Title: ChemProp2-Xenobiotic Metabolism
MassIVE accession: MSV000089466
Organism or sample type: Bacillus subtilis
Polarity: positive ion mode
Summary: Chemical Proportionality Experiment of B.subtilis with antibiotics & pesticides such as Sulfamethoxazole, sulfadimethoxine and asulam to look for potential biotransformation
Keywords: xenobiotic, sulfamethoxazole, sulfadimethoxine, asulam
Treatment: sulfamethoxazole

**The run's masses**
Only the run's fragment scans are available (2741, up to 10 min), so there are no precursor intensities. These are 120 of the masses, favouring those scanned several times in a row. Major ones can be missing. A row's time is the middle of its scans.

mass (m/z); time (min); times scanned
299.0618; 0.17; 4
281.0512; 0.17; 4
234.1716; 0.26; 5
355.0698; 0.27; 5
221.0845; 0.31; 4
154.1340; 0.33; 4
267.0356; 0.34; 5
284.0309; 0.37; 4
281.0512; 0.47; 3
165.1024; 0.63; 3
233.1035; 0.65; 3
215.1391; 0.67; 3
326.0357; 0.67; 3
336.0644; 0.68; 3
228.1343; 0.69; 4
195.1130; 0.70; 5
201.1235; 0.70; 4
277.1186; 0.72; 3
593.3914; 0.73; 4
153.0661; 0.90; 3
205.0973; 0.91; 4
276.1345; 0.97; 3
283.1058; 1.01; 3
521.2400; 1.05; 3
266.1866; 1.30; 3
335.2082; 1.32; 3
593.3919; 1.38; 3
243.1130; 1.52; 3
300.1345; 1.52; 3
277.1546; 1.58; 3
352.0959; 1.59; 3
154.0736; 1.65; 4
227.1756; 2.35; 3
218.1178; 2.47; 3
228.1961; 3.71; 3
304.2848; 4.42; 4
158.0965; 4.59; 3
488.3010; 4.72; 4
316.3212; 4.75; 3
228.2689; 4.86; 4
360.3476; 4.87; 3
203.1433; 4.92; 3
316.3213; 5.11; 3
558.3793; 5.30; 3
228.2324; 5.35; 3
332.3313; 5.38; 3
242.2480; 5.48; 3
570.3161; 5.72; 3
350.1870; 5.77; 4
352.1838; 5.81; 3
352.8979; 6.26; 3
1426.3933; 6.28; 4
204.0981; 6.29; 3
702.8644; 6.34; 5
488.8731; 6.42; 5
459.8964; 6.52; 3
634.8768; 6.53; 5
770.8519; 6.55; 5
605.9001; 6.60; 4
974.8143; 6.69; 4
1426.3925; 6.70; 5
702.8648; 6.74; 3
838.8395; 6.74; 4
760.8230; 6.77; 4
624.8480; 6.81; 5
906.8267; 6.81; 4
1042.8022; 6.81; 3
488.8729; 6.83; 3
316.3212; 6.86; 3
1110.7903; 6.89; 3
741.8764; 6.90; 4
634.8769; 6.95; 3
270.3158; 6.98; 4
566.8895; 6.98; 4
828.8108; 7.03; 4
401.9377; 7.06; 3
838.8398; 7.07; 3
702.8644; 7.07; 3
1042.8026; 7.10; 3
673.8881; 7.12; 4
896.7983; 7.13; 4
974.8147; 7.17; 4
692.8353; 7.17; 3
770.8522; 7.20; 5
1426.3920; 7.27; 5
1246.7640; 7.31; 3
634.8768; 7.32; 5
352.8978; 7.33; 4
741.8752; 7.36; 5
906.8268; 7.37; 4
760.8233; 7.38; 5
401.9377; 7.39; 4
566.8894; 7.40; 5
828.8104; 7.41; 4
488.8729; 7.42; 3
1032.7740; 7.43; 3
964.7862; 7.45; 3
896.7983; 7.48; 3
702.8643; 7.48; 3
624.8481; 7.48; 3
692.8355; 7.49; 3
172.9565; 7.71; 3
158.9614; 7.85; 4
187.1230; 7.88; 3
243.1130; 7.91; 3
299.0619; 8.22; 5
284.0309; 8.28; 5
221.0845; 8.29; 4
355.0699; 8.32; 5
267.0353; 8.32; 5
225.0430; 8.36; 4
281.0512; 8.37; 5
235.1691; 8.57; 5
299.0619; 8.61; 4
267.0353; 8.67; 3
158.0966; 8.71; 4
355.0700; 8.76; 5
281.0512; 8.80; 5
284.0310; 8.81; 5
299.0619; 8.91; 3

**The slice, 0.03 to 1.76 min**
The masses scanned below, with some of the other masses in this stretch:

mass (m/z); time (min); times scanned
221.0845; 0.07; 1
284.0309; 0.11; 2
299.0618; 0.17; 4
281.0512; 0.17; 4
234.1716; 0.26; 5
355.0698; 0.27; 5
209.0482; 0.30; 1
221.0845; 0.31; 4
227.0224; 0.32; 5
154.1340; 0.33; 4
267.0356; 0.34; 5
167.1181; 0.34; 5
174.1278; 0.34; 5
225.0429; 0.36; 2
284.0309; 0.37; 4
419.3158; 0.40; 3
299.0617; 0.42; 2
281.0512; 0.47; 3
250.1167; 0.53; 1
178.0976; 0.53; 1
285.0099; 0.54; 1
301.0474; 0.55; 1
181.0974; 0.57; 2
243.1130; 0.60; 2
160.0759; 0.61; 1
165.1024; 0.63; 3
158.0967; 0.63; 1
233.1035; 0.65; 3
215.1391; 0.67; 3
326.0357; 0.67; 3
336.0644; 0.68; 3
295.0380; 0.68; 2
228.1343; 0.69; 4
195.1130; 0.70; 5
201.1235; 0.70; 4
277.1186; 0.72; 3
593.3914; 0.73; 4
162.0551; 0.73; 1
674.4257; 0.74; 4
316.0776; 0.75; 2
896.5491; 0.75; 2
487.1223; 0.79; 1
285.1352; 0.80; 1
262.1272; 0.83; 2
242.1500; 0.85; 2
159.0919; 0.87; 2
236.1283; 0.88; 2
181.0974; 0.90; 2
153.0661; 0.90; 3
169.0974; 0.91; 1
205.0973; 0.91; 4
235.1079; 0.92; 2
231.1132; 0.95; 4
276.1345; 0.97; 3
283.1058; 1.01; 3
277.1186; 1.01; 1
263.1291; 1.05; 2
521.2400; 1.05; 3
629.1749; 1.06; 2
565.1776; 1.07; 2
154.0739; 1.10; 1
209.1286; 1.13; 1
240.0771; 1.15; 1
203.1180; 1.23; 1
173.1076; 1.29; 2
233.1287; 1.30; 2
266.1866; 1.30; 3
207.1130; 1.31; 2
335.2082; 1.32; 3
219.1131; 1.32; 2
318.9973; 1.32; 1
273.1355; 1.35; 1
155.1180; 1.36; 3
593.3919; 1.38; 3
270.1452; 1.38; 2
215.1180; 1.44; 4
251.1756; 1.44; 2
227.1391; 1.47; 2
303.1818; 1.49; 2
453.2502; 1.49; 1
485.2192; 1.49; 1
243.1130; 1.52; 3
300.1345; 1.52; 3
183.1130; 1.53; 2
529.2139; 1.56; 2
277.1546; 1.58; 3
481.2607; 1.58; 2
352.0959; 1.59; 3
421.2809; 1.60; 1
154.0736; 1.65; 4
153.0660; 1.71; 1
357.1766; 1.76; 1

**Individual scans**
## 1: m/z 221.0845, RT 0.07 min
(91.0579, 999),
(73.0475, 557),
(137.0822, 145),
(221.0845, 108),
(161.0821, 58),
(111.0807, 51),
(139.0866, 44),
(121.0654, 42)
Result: Reads as metal adduct ion. (p = 0.97)

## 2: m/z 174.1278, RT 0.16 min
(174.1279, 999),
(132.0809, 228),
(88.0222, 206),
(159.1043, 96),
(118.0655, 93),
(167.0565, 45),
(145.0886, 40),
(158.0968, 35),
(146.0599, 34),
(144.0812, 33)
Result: Tentatively 2,2,4-Trimethyl-1,2-dihydroquinoline, CC1=CC(C)(C)Nc2ccccc21 (C12H15N, [M+H]+). (p = 0.66).
Annotated peaks:
- 174.1279 precursor
- 159.1043 C11H13N+•
- 158.0968 C11H12N+
- 145.0886 C10H11N+•
- 144.0812 C10H10N+
- 132.0809 C9H10N+
- 118.0655 C8H8N+
Ranked candidates for C12H15N [M+H]+:
- 2,2,4-Trimethyl-1,2-dihydroquinoline, CC1=CC(C)(C)Nc2ccccc21, p=0.66
- something else, p=0.34

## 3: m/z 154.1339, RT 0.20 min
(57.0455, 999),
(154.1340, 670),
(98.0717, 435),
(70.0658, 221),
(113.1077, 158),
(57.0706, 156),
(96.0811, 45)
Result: Likely formula C8H15N3 ([M+H]+, ion C8H16N3+). (p = 0.89).
Annotated peaks:
- 154.1340 precursor
- 113.1077 C6H13N2+
- 98.0717 C4H8N3+
- 96.0811 C6H10N+
- 70.0658 C4H8N+
- 57.0706 C4H9+
- 57.0455 C2H5N2+

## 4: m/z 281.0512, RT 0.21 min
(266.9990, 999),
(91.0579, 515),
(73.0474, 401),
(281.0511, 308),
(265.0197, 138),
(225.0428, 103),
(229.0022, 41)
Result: Reads as siloxane background ion. (p = 0.95)

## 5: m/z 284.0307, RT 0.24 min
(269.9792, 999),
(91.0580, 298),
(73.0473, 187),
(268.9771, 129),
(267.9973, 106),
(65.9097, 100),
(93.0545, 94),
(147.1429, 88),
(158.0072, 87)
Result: Reads as inorganic or metal-containing ion. A better scan would help confirm this. (p = 0.78)

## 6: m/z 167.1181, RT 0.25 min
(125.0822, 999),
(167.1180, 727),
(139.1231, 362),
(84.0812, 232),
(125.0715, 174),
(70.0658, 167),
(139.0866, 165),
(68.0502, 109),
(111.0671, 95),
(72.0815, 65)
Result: The ion is C9H15N2O+. (p = 0.99).
Annotated peaks:
- 167.1180 precursor
- 139.1231 C8H15N2+
- 139.0866 C7H11N2O+
- 125.0715 C6H9N2O+
- 84.0812 C5H10N+
- 72.0815 C4H10N+
- 70.0658 C4H8N+
- 68.0502 C4H6N+

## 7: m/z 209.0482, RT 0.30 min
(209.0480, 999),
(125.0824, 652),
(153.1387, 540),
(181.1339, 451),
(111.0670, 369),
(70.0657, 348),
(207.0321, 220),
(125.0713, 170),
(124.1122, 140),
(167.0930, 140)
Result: Reads as siloxane background ion. A better scan would help confirm this. (p = 0.93)

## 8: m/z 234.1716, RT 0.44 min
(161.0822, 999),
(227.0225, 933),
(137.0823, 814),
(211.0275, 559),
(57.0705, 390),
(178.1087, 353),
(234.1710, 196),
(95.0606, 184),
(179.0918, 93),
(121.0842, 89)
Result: Likely formula C12H19N5 ([M+H]+, ion C12H20N5+). (p = 0.74).
Annotated peaks:
- 234.1710 precursor
- 178.1087 C8H12N5+
- 161.0822 C8H9N4+
- 137.0823 C6H9N4+
- 95.0606 C5H7N2+
- 57.0705 C4H9+

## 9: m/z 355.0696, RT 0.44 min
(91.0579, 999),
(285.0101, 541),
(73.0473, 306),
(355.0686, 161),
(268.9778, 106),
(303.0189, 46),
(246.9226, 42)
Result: Reads as siloxane background ion. (p = 0.95)

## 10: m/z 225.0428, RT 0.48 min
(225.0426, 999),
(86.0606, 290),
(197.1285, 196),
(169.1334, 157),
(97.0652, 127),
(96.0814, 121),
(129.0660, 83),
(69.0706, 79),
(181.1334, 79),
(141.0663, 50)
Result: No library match. No confident formula. By mass alone: 97.0652 C6H9O+, 86.0606 C4H8NO+.

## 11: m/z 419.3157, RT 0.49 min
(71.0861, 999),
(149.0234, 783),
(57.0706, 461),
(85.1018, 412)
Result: Likely formula C26H42O4 ([M+H]+, ion C26H43O4+). (p = 0.97). Likely class: Benzene and substituted derivatives.
Annotated peaks:
- 149.0234 C8H5O3+
- 85.1018 C6H13+
- 71.0861 C5H11+
- 57.0706 C4H9+

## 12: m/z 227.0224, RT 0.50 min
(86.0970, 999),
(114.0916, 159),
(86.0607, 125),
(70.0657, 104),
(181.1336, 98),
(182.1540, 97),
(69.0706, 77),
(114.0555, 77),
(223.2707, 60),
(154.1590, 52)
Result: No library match. No confident formula.

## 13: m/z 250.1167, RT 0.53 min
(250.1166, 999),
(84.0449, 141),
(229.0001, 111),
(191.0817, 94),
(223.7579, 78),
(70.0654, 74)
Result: Likely formula C10H17N3O3 ([M+Na]+, ion C10H17N3NaO3+). (p = 0.84). Likely class: Carboxylic acids and derivatives. Another ion of the same compound would help confirm this.
Annotated peaks:
- 250.1166 precursor
- 191.0817 C10H11N2O2+
- 84.0449 C4H6NO+
- 70.0654 C4H8N+

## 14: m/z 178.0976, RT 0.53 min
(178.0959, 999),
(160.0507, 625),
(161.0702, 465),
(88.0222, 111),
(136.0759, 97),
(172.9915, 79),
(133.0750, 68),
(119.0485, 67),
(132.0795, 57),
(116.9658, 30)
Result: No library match. No confident formula. Mass differences fit NH3 to 161.0702. By mass alone: 136.0759 C8H10NO+. Often a marker: 136.0759 (tyrosine immonium); isomers are possible.

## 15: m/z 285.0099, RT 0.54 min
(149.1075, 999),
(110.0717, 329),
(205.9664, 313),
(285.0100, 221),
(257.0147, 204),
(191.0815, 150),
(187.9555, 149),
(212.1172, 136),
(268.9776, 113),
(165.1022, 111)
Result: Reads as inorganic or metal-containing ion. A better scan would help confirm this. (p = 0.78)

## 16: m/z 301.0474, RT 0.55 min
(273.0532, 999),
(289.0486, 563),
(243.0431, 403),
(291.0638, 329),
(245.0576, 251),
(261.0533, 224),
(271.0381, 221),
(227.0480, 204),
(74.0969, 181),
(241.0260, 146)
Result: Likely iron adduct ion: FeC10H17N2O5+. (p = 0.87)

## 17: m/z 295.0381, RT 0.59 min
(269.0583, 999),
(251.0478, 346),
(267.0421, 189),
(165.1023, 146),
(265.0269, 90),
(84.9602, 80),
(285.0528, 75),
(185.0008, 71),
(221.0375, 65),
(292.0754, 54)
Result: Likely iron adduct ion: FeC11H15N2O4+. A better scan would help confirm this. (p = 0.76)

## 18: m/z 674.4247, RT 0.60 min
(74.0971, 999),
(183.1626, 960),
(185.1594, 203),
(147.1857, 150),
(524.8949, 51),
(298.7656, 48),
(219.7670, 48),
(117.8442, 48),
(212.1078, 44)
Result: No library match. Candidate ion formulas, none certain: C31H65NO12P+ 0.30. By mass alone: 74.0971 C4H12N+.

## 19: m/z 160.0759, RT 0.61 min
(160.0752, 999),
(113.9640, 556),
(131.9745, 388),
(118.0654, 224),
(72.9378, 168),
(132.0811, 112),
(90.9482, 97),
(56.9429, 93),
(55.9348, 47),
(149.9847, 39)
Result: The ion is C10H10NO+. A better scan would help confirm this.

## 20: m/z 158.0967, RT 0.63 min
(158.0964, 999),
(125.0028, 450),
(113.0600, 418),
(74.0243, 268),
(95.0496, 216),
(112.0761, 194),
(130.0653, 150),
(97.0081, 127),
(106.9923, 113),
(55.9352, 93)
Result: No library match. No confident formula. Mass differences fit C2H4 to 130.0653. By mass alone: 130.0653 C9H8N+. Often a marker: 130.0653 (indole methylene); isomers are possible.

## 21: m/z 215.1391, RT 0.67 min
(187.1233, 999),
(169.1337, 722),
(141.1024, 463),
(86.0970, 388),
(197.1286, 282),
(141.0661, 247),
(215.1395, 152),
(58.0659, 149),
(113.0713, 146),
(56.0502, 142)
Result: Likely formula C10H18N2O3 ([M+H]+, ion C10H19N2O3+). (p = 0.97).
Annotated peaks:
- 215.1395 precursor
- 197.1286 C10H17N2O2+
- 169.1337 C9H17N2O+
- 141.1024 C7H13N2O+
- 141.0661 C6H9N2O2+
- 113.0713 C5H9N2O+
- 86.0970 C5H12N+
- 58.0659 C3H8N+
- 56.0502 C3H6N+
Ranked candidates for C10H18N2O3 [M+H]+:
- CC(C)CC1NC(=O)C(C(C)O)NC1=O, p=0.16
- 3-butan-2-yl-6-(1-hydroxyethyl)piperazine-2,5-dione, CCC(C)C1NC(=O)C(C(C)O)NC1=O (in silico), p=0.10
- something else, p=0.74

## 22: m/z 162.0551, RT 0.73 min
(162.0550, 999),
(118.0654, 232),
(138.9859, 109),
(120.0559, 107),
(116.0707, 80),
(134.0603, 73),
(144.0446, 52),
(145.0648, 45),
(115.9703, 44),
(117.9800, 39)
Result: Likely formula C9H7NO2 ([M+H]+, ion C9H8NO2+).

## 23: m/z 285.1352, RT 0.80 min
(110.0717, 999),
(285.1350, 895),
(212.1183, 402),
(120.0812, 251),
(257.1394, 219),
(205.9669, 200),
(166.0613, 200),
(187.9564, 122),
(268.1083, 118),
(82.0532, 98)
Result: Tentatively CYCLO(-HIS-PHE), O=C1NC(Cc2cnc[nH]2)C(=O)NC1Cc1ccccc1 or a related isomer (C15H16N4O2, [M+H]+). (p = 0.70). Likely class: Carboxylic acids and derivatives.
Annotated peaks:
- 285.1350 precursor
- 268.1083 C15H14N3O2+
- 257.1394 C14H17N4O+
- 212.1183 C13H14N3+
- 166.0613 C7H8N3O2+
- 120.0812 C8H10N+
- 110.0717 C5H8N3+

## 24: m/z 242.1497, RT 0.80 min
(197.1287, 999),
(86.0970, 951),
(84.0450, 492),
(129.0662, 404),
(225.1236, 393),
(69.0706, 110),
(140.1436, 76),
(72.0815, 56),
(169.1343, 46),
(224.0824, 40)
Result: Tentatively CC(C)CC1NC(=O)C(CCC(N)=O)NC1=O or a related isomer (C11H19N3O3, [M+H]+). (p = 0.63). Likely class: Carboxylic acids and derivatives.
Annotated peaks:
- 225.1236 C11H17N2O3+
- 197.1287 C10H17N2O2+
- 169.1343 C9H17N2O+
- 140.1436 C9H18N+
- 129.0662 C5H9N2O2+
- 86.0970 C5H12N+
- 84.0450 C4H6NO+
- 72.0815 C4H10N+
- 69.0706 C5H9+

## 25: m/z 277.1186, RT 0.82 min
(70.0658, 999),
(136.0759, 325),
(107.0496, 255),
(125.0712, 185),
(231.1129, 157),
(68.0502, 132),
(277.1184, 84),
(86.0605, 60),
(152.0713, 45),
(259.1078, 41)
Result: Likely formula C14H16N2O4 ([M+H]+, ion C14H17N2O4+). (p = 0.85). Likely class: Carboxylic acids and derivatives.
Annotated peaks:
- 277.1184 precursor
- 259.1078 C14H15N2O3+
- 231.1129 C13H15N2O2+
- 152.0713 C8H10NO2+
- 136.0759 C8H10NO+
- 125.0712 C6H9N2O+
- 107.0496 C7H7O+
- 86.0605 C4H8NO+
- 70.0658 C4H8N+
- 68.0502 C4H6N+

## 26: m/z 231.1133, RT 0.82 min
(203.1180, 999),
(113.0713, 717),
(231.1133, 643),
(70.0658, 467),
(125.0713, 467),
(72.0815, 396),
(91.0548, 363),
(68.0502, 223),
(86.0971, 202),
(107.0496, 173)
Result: Tentative composition C13H15N2O2+. May be an in-source fragment. (p = 0.56).
Annotated peaks:
- 231.1133 precursor
- 203.1180 C12H15N2O+
- 125.0713 C6H9N2O+
- 113.0713 C5H9N2O+
- 107.0496 C7H7O+
- 91.0548 C7H7+
- 72.0815 C4H10N+
- 70.0658 C4H8N+
- 68.0502 C4H6N+

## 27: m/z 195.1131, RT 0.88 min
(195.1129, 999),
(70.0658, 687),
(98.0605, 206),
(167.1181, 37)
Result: [M+H]+ of C10H14N2O2; probably O=C1C2CCCN2C(=O)C2CCCN12 or a near isomer. (p = 0.74).
Annotated peaks:
- 195.1129 precursor
- 167.1181 C9H15N2O+
- 98.0605 C5H8NO+
- 70.0658 C4H8N+

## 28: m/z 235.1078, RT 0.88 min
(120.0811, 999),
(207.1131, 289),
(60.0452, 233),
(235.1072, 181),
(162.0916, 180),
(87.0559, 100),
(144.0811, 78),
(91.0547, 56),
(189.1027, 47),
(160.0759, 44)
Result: Tentatively CYCLO(-PHE-SER), O=C1NC(Cc2ccccc2)C(=O)NC1CO or a related isomer (C12H14N2O3, [M+H]+). (p = 0.62). Likely class: Carboxylic acids and derivatives.
Annotated peaks:
- 235.1072 precursor
- 207.1131 C11H15N2O2+
- 189.1027 C11H13N2O+
- 162.0916 C10H12NO+
- 160.0759 C10H10NO+
- 144.0811 C10H10N+
- 120.0811 C8H10N+
- 91.0547 C7H7+
- 87.0559 C3H7N2O+
- 60.0452 C2H6NO+

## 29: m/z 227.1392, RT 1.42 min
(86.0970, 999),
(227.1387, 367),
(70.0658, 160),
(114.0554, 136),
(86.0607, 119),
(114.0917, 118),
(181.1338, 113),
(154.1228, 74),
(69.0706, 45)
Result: Likely formula C11H18N2O3 ([M+H]+, ion C11H19N2O3+). (p = 0.82). Likely class: Carboxylic acids and derivatives.
Annotated peaks:
- 227.1387 precursor
- 181.1338 C10H17N2O+
- 154.1228 C9H16NO+
- 114.0917 C6H12NO+
- 114.0554 C5H8NO2+
- 86.0970 C5H12N+
- 86.0607 C4H8NO+
- 70.0658 C4H8N+
- 69.0706 C5H9+
Ranked candidates for C11H18N2O3 [M+H]+:
- cyclo(L-Leu-L-4-Hyp), CC(C)CC1NC(=O)C2CC(O)CN2C1=O, p=0.15
- CC(C)CC1NC(=O)C2C(O)CCN2C1=O, p=0.11
- CCC(C)C1NC(=O)C2CC(O)CN2C1=O, p=0.06
- CCC(C)C1NC(=O)C2C(O)CCN2C1=O, p=0.04
- CC(C)CC1N=C(O)C2CCC(O)N2C1=O, p=0.03
- something else, p=0.61

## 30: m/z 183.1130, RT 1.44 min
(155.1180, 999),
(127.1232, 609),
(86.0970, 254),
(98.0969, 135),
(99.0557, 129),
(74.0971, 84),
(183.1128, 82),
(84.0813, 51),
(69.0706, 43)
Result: The ion is C9H15N2O2+. (p = 0.97). Likely class: Carboxylic acids and derivatives.
Annotated peaks:
- 183.1128 precursor
- 155.1180 C8H15N2O+
- 127.1232 C7H15N2+
- 99.0557 C4H7N2O+
- 98.0969 C6H12N+
- 86.0970 C5H12N+
- 84.0813 C5H10N+
- 74.0971 C4H12N+
- 69.0706 C5H9+
Ranked candidates for C9H14N2O2 [M+H]+:
- Cyclo(dehydroala-Leu), C=C1NC(=O)C(CC(C)C)NC1=O, p=0.22
- Cyclo-(dehydroAla-Ile), C=C1NC(=O)C(C(C)CC)NC1=O, p=0.04
- something else, p=0.74

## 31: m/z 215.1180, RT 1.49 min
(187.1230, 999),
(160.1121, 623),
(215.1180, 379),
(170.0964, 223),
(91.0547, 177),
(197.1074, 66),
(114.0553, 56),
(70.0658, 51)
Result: The ion is C13H15N2O+. (p = 0.97).
Annotated peaks:
- 215.1180 precursor
- 197.1074 C13H13N2+
- 187.1230 C12H15N2+
- 170.0964 C12H12N+
- 160.1121 C11H14N+
- 91.0547 C7H7+
- 70.0658 C4H8N+

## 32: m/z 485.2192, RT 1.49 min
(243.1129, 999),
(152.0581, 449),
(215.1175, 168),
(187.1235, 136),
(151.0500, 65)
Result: The ion is C28H29N4O4+. (p = 0.92).
Annotated peaks:
- 243.1129 C14H15N2O2+
- 215.1175 C13H15N2O+
- 187.1235 C12H15N2+
- 152.0581 C7H8N2O2+•
- 151.0500 C7H7N2O2+

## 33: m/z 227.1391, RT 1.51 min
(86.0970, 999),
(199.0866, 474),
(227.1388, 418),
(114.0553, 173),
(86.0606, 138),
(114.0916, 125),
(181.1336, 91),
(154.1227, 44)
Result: Likely formula C11H18N2O3 ([M+H]+, ion C11H19N2O3+). (p = 0.96). Likely class: Carboxylic acids and derivatives.
Annotated peaks:
- 227.1388 precursor
- 181.1336 C10H17N2O+
- 154.1227 C9H16NO+
- 114.0916 C6H12NO+
- 114.0553 C5H8NO2+
- 86.0970 C5H12N+
- 86.0606 C4H8NO+
Ranked candidates for C11H18N2O3 [M+H]+:
- CC(C)CC1NC(=O)C2C(O)CCN2C1=O, p=0.10
- CC(C)CC1N=C(O)C2CCC(O)N2C1=O, p=0.09
- cyclo(L-Leu-L-4-Hyp), CC(C)CC1NC(=O)C2CC(O)CN2C1=O, p=0.04
- something else, p=0.77

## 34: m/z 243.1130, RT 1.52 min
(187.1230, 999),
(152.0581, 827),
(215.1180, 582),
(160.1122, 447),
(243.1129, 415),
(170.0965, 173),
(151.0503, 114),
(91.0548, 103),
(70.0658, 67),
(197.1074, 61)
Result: The ion is C14H15N2O2+. (p = 1.00).
Annotated peaks:
- 243.1129 precursor
- 215.1180 C13H15N2O+
- 197.1074 C13H13N2+
- 187.1230 C12H15N2+
- 170.0965 C12H12N+
- 160.1122 C11H14N+
- 152.0581 C7H8N2O2+•
- 151.0503 C7H7N2O2+
- 91.0548 C7H7+
- 70.0658 C4H8N+

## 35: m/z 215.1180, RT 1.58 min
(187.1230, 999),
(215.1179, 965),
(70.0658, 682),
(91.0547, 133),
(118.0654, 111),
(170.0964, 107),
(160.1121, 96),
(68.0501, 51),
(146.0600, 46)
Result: The ion is C13H15N2O+. May be an in-source fragment. (p = 0.99).
Annotated peaks:
- 215.1179 precursor
- 187.1230 C12H15N2+
- 170.0964 C12H12N+
- 160.1121 C11H14N+
- 146.0600 C9H8NO+
- 118.0654 C8H8N+
- 91.0547 C7H7+
- 70.0658 C4H8N+
- 68.0501 C4H6N+

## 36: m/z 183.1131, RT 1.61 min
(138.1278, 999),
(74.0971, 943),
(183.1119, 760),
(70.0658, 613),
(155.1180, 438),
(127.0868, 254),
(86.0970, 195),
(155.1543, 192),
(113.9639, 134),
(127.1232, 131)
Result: Tentative composition C9H15N2O2+. May be an in-source fragment. (p = 0.59).
Annotated peaks:
- 183.1119 precursor
- 155.1180 C8H15N2O+
- 127.1232 C7H15N2+
- 127.0868 C6H11N2O+
- 86.0970 C5H12N+
- 74.0971 C4H12N+
- 70.0658 C4H8N+

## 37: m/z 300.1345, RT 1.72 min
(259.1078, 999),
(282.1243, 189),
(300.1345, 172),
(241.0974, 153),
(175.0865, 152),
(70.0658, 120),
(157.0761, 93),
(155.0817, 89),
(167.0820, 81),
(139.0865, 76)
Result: Tentative composition C16H18N3O3+. (p = 0.74).
Annotated peaks:
- 300.1345 precursor
- 282.1243 C16H16N3O2+
- 259.1078 C14H15N2O3+
- 241.0974 C14H13N2O2+
- 175.0865 C10H11N2O+
- 167.0820 C8H11N2O2+
- 157.0761 C10H9N2+
- 155.0817 C7H11N2O2+
- 139.0865 C7H11N2O+
- 70.0658 C4H8N+

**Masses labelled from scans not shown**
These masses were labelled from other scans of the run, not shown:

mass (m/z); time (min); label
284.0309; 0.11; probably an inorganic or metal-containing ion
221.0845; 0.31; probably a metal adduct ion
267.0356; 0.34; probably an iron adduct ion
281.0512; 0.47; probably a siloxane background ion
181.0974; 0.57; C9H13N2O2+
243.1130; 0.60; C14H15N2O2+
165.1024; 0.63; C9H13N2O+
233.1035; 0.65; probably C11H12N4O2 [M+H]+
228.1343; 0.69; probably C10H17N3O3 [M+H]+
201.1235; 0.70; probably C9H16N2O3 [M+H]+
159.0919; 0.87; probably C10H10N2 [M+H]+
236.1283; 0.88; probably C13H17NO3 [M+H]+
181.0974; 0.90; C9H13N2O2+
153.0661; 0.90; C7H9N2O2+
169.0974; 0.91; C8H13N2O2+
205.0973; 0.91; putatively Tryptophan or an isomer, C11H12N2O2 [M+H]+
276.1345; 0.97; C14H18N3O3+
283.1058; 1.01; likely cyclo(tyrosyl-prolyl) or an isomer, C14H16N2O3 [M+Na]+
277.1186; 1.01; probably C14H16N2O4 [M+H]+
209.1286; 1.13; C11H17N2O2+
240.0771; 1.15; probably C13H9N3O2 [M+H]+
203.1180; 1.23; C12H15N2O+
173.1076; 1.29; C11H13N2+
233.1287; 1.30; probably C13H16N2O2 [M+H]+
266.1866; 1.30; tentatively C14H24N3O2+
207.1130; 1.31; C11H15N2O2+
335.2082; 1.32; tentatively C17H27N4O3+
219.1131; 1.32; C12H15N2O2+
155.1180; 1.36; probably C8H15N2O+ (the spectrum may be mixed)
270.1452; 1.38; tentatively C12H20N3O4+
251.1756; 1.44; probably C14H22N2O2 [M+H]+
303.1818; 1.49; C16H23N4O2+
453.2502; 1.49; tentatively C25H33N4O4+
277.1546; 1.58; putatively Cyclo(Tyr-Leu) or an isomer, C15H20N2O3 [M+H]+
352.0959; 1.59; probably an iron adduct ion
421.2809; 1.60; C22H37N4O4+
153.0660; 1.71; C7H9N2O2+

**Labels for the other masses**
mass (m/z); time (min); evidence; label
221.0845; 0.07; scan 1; probably a metal adduct ion
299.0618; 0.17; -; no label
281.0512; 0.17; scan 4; probably a siloxane background ion
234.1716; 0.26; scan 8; probably C12H19N5 [M+H]+
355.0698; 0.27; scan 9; probably a siloxane background ion
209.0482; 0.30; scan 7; probably a siloxane background ion
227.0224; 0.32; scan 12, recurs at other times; no label (perhaps background, or a peak's tail)
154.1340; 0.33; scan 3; probably C8H15N3 [M+H]+
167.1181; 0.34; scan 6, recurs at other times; C9H15N2O+ (perhaps background, or a peak's tail)
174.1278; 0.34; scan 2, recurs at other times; tentatively 2,2,4-Trimethyl-1,2-dihydroquinoline, C12H15N [M+H]+, usually a lab contaminant (perhaps background, or a peak's tail)
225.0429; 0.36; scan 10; no label
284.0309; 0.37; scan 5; probably an inorganic or metal-containing ion
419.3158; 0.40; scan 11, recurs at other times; probably C26H42O4 [M+H]+ (perhaps background, or a peak's tail)
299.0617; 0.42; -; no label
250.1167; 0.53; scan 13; probably C10H17N3O3 [M+Na]+
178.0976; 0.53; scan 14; no label
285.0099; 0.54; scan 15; probably an inorganic or metal-containing ion
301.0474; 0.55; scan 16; probably an iron adduct ion
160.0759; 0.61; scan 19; probably C10H10NO+
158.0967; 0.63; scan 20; no label
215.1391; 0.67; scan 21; probably C10H18N2O3 [M+H]+
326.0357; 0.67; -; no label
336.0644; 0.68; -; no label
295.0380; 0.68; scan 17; probably an iron adduct ion
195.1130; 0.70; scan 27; likely O=C1C2CCCN2C(=O)C2CCCN12 or an isomer, C10H14N2O2 [M+H]+
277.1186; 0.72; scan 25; probably C14H16N2O4 [M+H]+
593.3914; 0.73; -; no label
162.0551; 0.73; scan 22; probably C9H7NO2 [M+H]+
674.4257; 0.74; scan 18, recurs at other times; no label (perhaps background, or a peak's tail)
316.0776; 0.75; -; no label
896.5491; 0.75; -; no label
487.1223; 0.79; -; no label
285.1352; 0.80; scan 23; tentatively CYCLO(-HIS-PHE) or an isomer, C15H16N4O2 [M+H]+
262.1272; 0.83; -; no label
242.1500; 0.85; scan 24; tentatively CC(C)CC1NC(=O)C(CCC(N)=O)NC1=O or an isomer, C11H19N3O3 [M+H]+
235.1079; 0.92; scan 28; tentatively CYCLO(-PHE-SER) or an isomer, C12H14N2O3 [M+H]+
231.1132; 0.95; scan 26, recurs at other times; tentatively C13H15N2O2+ (perhaps background, or a peak's tail)
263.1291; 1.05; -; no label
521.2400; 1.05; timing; probably [2M+H]+ of the molecule that gives 283.1058 (likely cyclo(tyrosyl-prolyl) or an isomer)
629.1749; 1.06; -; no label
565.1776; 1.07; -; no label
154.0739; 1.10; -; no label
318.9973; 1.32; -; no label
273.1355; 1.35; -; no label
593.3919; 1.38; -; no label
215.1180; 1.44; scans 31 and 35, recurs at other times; C13H15N2O+ (perhaps background, or a peak's tail)
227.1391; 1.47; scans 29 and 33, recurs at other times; probably C11H18N2O3 [M+H]+ (perhaps background, or a peak's tail)
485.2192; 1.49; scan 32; C28H29N4O4+
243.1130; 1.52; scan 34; C14H15N2O2+
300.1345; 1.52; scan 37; tentatively C16H18N3O3+
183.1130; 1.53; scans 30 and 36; C9H15N2O2+
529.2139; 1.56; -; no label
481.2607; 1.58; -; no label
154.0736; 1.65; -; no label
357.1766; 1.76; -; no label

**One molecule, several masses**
- At 1.01 min, 2 masses probably come from one molecule, likely cyclo(tyrosyl-prolyl) or an isomer (C14H16N2O3): 283.1058 [M+Na]+ and 521.2400 [2M+H]+.